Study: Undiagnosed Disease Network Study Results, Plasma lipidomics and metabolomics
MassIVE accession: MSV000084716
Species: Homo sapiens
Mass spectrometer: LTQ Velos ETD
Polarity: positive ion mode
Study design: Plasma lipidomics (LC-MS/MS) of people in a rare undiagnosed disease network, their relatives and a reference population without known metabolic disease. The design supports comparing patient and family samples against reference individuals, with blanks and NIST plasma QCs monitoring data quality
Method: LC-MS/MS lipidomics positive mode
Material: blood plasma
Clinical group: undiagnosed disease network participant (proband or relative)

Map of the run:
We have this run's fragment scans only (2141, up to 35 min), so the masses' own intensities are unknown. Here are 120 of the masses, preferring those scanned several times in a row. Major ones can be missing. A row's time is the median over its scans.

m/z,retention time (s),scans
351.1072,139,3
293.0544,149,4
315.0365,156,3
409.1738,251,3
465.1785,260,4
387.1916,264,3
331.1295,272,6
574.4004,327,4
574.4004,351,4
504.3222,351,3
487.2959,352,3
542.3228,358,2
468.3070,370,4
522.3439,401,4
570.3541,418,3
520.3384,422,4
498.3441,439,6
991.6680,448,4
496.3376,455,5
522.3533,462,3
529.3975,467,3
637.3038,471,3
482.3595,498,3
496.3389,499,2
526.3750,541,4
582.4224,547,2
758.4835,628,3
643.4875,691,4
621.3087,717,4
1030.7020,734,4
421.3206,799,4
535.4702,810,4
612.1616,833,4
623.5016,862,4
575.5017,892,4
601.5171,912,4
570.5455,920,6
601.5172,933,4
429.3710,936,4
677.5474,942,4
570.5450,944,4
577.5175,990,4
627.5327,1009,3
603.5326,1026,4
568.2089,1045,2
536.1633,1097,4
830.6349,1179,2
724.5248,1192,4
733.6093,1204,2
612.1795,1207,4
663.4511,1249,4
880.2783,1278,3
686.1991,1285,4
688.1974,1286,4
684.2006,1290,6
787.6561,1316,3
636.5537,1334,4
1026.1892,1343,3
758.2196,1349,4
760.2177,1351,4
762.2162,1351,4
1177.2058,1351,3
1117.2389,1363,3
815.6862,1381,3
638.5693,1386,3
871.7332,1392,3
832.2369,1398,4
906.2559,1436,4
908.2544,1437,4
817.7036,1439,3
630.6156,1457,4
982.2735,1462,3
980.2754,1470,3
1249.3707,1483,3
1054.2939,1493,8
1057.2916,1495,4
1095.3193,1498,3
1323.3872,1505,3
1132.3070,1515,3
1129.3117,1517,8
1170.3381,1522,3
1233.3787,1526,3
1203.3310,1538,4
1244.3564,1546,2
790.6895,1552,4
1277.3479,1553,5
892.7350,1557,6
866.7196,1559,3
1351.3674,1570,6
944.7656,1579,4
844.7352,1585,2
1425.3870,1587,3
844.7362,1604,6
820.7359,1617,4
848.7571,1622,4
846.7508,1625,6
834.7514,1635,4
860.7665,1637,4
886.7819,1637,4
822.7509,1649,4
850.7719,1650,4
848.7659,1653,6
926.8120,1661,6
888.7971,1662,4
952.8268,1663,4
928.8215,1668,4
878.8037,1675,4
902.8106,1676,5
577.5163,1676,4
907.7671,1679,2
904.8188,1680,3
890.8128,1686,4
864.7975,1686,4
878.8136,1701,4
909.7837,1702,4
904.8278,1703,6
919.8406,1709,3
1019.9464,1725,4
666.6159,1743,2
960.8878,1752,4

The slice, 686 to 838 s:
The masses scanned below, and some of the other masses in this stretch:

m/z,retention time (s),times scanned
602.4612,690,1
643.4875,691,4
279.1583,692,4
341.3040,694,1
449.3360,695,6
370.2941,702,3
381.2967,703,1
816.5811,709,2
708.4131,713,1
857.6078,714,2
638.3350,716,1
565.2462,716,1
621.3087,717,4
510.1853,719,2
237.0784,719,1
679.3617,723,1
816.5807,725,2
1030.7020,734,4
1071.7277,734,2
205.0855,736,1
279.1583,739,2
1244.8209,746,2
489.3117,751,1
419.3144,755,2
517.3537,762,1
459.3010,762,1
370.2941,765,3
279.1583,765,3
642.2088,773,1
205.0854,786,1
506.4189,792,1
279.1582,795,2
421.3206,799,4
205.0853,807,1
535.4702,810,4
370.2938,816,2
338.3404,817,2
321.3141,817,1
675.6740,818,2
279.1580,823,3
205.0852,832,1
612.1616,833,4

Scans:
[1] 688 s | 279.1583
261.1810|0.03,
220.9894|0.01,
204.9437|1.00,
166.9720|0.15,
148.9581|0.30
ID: Composition C16H23O4+; not identified further. A better scan would help confirm this. Some main peaks are unassigned, so the spectrum may be mixed.

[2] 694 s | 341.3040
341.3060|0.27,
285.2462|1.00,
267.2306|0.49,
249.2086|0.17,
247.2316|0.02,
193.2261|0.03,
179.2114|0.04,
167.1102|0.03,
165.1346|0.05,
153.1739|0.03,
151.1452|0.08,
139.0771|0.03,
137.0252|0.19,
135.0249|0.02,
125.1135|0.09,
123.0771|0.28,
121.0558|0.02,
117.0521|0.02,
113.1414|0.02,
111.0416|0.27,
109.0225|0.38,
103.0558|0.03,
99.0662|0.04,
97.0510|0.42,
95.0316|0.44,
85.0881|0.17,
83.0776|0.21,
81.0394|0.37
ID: Composition C21H41O3+; not identified further. A better scan would help confirm this. Some main peaks are unassigned, so the spectrum may be mixed.

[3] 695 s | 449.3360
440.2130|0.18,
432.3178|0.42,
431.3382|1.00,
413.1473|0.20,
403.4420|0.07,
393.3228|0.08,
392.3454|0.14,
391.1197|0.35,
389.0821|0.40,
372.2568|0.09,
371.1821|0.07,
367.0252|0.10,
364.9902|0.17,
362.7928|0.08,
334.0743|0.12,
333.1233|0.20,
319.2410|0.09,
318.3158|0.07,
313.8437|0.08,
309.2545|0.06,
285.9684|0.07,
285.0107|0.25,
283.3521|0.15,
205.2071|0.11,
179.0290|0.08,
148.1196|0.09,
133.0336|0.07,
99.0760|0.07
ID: Best ion formula, uncertain: C26H45N2O4+. A better scan would help confirm this. Some main peaks are unassigned, so the spectrum may be mixed.

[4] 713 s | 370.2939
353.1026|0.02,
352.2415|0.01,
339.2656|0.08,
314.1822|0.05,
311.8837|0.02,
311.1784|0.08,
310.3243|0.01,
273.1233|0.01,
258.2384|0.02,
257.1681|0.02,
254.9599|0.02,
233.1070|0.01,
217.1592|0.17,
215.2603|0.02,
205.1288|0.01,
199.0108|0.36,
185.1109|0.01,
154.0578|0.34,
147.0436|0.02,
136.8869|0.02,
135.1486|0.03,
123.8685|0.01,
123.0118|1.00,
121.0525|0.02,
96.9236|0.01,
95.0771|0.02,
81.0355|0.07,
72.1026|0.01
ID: Best ion formula, uncertain: C21H40NO4+. A better scan would help confirm this. Some main peaks are unassigned, so the spectrum may be mixed.

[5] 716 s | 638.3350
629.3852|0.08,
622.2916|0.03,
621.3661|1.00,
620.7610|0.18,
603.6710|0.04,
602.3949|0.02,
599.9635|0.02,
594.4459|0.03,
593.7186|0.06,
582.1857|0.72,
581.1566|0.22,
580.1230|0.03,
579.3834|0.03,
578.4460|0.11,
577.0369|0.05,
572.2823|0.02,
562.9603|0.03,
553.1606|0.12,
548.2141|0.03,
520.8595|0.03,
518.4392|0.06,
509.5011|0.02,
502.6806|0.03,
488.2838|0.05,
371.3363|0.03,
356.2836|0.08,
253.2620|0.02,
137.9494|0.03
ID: Best ion formula, uncertain: C33H54NO7P2+. This ion alone may not settle the call. Some main peaks are unassigned, so the spectrum may be mixed.

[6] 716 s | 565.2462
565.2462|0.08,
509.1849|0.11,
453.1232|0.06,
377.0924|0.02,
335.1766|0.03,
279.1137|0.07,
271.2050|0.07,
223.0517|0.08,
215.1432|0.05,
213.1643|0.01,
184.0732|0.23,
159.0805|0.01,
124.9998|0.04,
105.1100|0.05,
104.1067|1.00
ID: Losses from the precursor: C4H8 to 509.1849. Fragments with one fitting formula: 104.1067 C5H14NO+. Possible markers: 104.1067 (choline).

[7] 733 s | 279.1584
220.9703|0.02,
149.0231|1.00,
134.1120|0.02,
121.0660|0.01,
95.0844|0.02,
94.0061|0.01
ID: Likely formula C16H22O4 ([M+H]+, ion C16H23O4+). (p = 0.96). Likely class: Benzene and substituted derivatives.
Fragment ions: m/z 149.0231 C8H5O3+ loss of C8H18O

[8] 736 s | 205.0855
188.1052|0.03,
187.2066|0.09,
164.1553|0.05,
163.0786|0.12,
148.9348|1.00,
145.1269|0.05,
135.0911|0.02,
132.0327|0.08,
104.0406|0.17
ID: Best ion formula, uncertain: C12H13O3+. A better scan would help confirm this. Some main peaks are unassigned, so the spectrum may be mixed.

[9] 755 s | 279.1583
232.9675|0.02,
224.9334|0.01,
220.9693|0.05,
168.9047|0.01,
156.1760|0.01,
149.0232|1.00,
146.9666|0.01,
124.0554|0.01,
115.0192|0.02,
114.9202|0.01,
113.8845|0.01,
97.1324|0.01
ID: Likely formula C16H22O4 ([M+H]+, ion C16H23O4+). (p = 0.82). Likely class: Benzene and substituted derivatives.
Structure candidates for C16H22O4 [M+H]+, most likely first: Diisobutyl phthalate, CC(C)COC(=O)c1ccccc1C(=O)OCC(C)C: 0.09; Dibutyl phthalate, CCCCOC(=O)c1ccccc1C(=O)OCCCC: 0.09; Octyl hydrogen phthalate, CCCCCCCCOC(=O)c1ccccc1C(=O)O: 0.07; other: 0.75
Fragment ions: m/z 149.0232 C8H5O3+ loss of C8H18O

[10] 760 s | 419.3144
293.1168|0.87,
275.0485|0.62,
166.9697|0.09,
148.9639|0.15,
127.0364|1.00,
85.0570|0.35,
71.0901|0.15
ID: Best ion formula, uncertain: C26H43O4+. Some main peaks are unassigned, so the spectrum may be mixed.

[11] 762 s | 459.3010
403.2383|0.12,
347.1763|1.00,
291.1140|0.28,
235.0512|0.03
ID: Best ion formula, uncertain: C28H44O3P+. (p = 0.78). Likely class: Benzene and substituted derivatives.
Structure candidates for C28H43O3P [M+H]+, most likely first: bis(2,4-ditert-butylphenyl) hydrogen phosphite, CC(C)(C)c1ccc(OP(O)Oc2ccc(C(C)(C)C)cc2C(C)(C)C)c(C(C)(C)C)c1: 0.45; other: 0.55
Fragment ions: m/z 291.1140 C16H20O3P+ loss of C12H24; m/z 347.1763 C20H28O3P+ loss of C8H16; m/z 403.2383 C24H36O3P+ loss of C4H8

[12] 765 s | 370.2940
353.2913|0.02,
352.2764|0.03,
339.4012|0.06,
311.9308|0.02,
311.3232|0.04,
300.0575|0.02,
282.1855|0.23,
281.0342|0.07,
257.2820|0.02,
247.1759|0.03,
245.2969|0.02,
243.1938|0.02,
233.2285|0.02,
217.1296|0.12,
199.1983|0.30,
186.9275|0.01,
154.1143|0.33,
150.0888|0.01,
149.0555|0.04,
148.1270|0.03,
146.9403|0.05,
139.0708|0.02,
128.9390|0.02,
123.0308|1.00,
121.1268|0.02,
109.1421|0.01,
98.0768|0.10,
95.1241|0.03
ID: Best ion formula, uncertain: C21H40NO4+. A better scan would help confirm this. (p = 0.80).
Fragment ions: m/z 123.0308 C6H5NO2+•

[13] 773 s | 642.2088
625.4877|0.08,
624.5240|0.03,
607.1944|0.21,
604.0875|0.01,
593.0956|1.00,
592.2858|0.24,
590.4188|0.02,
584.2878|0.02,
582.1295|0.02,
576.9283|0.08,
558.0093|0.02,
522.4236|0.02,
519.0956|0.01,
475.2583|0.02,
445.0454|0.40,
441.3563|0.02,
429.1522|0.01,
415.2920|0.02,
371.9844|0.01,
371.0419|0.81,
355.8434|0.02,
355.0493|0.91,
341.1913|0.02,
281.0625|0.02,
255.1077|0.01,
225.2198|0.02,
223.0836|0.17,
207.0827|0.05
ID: Likely siloxane background ion. A better scan would help confirm this. (p = 0.93)

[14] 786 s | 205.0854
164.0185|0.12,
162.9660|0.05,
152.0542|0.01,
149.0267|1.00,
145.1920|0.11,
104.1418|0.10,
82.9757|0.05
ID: Best ion formula, uncertain: C12H13O3+. A better scan would help confirm this. Some main peaks are unassigned, so the spectrum may be mixed.

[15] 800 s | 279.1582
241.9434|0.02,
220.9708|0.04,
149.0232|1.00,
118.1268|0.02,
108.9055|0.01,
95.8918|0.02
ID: Likely formula C16H22O4 ([M+H]+, ion C16H23O4+). (p = 0.80). Likely class: Benzene and substituted derivatives.
Structure candidates for C16H22O4 [M+H]+, most likely first: Dibutyl phthalate, CCCCOC(=O)c1ccccc1C(=O)OCCCC: 0.29; Diisobutyl phthalate, CC(C)COC(=O)c1ccccc1C(=O)OCC(C)C: 0.08; Octyl hydrogen phthalate, CCCCCCCCOC(=O)c1ccccc1C(=O)O: 0.06; other: 0.57
Fragment ions: m/z 149.0232 C8H5O3+ loss of C8H18O

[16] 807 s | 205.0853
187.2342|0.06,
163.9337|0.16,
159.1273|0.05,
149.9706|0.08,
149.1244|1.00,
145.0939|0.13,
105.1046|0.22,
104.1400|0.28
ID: Best ion formula, uncertain: C12H13O3+. A better scan would help confirm this. Some main peaks are unassigned, so the spectrum may be mixed.

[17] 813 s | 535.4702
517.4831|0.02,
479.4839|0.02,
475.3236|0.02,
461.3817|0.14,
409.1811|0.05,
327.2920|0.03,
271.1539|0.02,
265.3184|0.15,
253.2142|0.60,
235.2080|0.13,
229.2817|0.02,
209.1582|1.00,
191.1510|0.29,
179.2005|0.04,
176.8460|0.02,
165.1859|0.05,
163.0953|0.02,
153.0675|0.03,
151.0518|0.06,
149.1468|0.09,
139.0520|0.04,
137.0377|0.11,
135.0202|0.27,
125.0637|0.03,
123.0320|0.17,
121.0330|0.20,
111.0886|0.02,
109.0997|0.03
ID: Composition C34H63O4+; not identified further. A better scan would help confirm this. Some main peaks are unassigned, so the spectrum may be mixed.

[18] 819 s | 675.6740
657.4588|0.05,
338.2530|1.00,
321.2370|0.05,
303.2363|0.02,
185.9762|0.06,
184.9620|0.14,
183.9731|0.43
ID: Composition C44H87N2O2+; not identified further. A better scan would help confirm this. Some main peaks are unassigned, so the spectrum may be mixed.

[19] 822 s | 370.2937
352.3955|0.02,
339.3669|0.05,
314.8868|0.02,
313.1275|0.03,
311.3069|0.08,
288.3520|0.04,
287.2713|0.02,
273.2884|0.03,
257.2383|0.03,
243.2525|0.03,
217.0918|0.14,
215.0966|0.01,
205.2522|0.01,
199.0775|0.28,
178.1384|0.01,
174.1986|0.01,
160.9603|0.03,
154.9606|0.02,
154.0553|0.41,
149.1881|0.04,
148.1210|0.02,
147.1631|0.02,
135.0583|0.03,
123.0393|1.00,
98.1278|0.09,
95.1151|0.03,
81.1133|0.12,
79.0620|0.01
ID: Best ion formula, uncertain: C21H40NO4+. A better scan would help confirm this. Some main peaks are unassigned, so the spectrum may be mixed.

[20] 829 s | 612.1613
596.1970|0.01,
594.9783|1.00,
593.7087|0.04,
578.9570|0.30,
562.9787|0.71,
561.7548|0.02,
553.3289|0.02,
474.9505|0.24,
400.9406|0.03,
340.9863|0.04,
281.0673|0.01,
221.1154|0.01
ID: Likely siloxane background ion. A better scan would help confirm this. (p = 0.93)

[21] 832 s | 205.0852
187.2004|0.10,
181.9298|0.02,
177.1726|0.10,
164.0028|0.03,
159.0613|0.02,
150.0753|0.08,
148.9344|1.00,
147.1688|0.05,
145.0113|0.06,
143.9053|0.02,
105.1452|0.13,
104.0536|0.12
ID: Best ion formula, uncertain: C12H13O3+. A better scan would help confirm this. Some main peaks are unassigned, so the spectrum may be mixed.

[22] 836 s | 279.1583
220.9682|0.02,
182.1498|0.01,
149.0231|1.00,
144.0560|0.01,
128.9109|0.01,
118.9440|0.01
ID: Likely formula C16H22O4 ([M+H]+, ion C16H23O4+). (p = 0.88). Likely class: Benzene and substituted derivatives.
Structure candidates for C16H22O4 [M+H]+, most likely first: Dibutyl phthalate, CCCCOC(=O)c1ccccc1C(=O)OCCCC: 0.25; Diisobutyl phthalate, CC(C)COC(=O)c1ccccc1C(=O)OCC(C)C: 0.06; Octyl hydrogen phthalate, CCCCCCCCOC(=O)c1ccccc1C(=O)O: 0.05; other: 0.64
Fragment ions: m/z 149.0231 C8H5O3+ loss of C8H18O

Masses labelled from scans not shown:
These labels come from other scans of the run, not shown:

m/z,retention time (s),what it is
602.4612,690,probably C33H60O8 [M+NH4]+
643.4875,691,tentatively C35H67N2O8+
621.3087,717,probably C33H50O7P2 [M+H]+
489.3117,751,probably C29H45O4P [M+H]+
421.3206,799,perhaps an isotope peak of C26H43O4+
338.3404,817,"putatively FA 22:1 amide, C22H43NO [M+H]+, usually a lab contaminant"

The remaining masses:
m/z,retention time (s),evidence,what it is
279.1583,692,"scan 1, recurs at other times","probably C16H23O4+ (the spectrum may be mixed) (perhaps background, or a peak's tail)"
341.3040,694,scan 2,probably C21H41O3+ (the spectrum may be mixed)
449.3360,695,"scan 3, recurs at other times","tentatively C26H45N2O4+ (the spectrum may be mixed) (perhaps background, or a peak's tail)"
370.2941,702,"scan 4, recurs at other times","tentatively C21H40NO4+ (the spectrum may be mixed) (perhaps background, or a peak's tail)"
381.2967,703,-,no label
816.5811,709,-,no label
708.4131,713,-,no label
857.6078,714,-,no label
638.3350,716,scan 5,tentatively C33H54NO7P2+ (the spectrum may be mixed)
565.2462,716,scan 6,no label
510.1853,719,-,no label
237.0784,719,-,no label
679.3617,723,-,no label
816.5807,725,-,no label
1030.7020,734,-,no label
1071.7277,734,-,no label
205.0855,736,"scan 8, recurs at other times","tentatively C12H13O3+ (the spectrum may be mixed) (perhaps background, or a peak's tail)"
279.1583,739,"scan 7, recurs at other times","probably C16H22O4 [M+H]+ (perhaps background, or a peak's tail)"
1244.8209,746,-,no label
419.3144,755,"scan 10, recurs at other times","tentatively C26H43O4+ (the spectrum may be mixed) (perhaps background, or a peak's tail)"
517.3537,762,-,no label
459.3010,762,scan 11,tentatively C28H44O3P+
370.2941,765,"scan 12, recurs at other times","tentatively C21H40NO4+ (perhaps background, or a peak's tail)"
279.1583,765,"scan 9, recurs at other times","probably C16H22O4 [M+H]+ (perhaps background, or a peak's tail)"
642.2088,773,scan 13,probably a siloxane background ion
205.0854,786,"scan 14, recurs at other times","tentatively C12H13O3+ (the spectrum may be mixed) (perhaps background, or a peak's tail)"
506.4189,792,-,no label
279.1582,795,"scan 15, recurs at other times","probably C16H22O4 [M+H]+ (perhaps background, or a peak's tail)"
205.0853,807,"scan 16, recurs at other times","tentatively C12H13O3+ (the spectrum may be mixed) (perhaps background, or a peak's tail)"
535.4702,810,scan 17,probably C34H63O4+ (the spectrum may be mixed)
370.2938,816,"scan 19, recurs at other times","tentatively C21H40NO4+ (the spectrum may be mixed) (perhaps background, or a peak's tail)"
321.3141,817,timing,"probably [M+H-NH3]+ of the molecule that gives 338.3404 (putatively FA 22:1 amide), usually a lab contaminant"
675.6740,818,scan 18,probably C44H87N2O2+ (the spectrum may be mixed)
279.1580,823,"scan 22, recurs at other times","probably C16H22O4 [M+H]+ (perhaps background, or a peak's tail)"
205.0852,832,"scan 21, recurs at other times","tentatively C12H13O3+ (the spectrum may be mixed) (perhaps background, or a peak's tail)"
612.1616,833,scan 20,probably a siloxane background ion

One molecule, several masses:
- At 817 s, 2 masses probably come from one molecule, putatively FA 22:1 amide (C22H43NO), usually a lab contaminant: 338.3404 [M+H]+ and 321.3141 [M+H-NH3]+.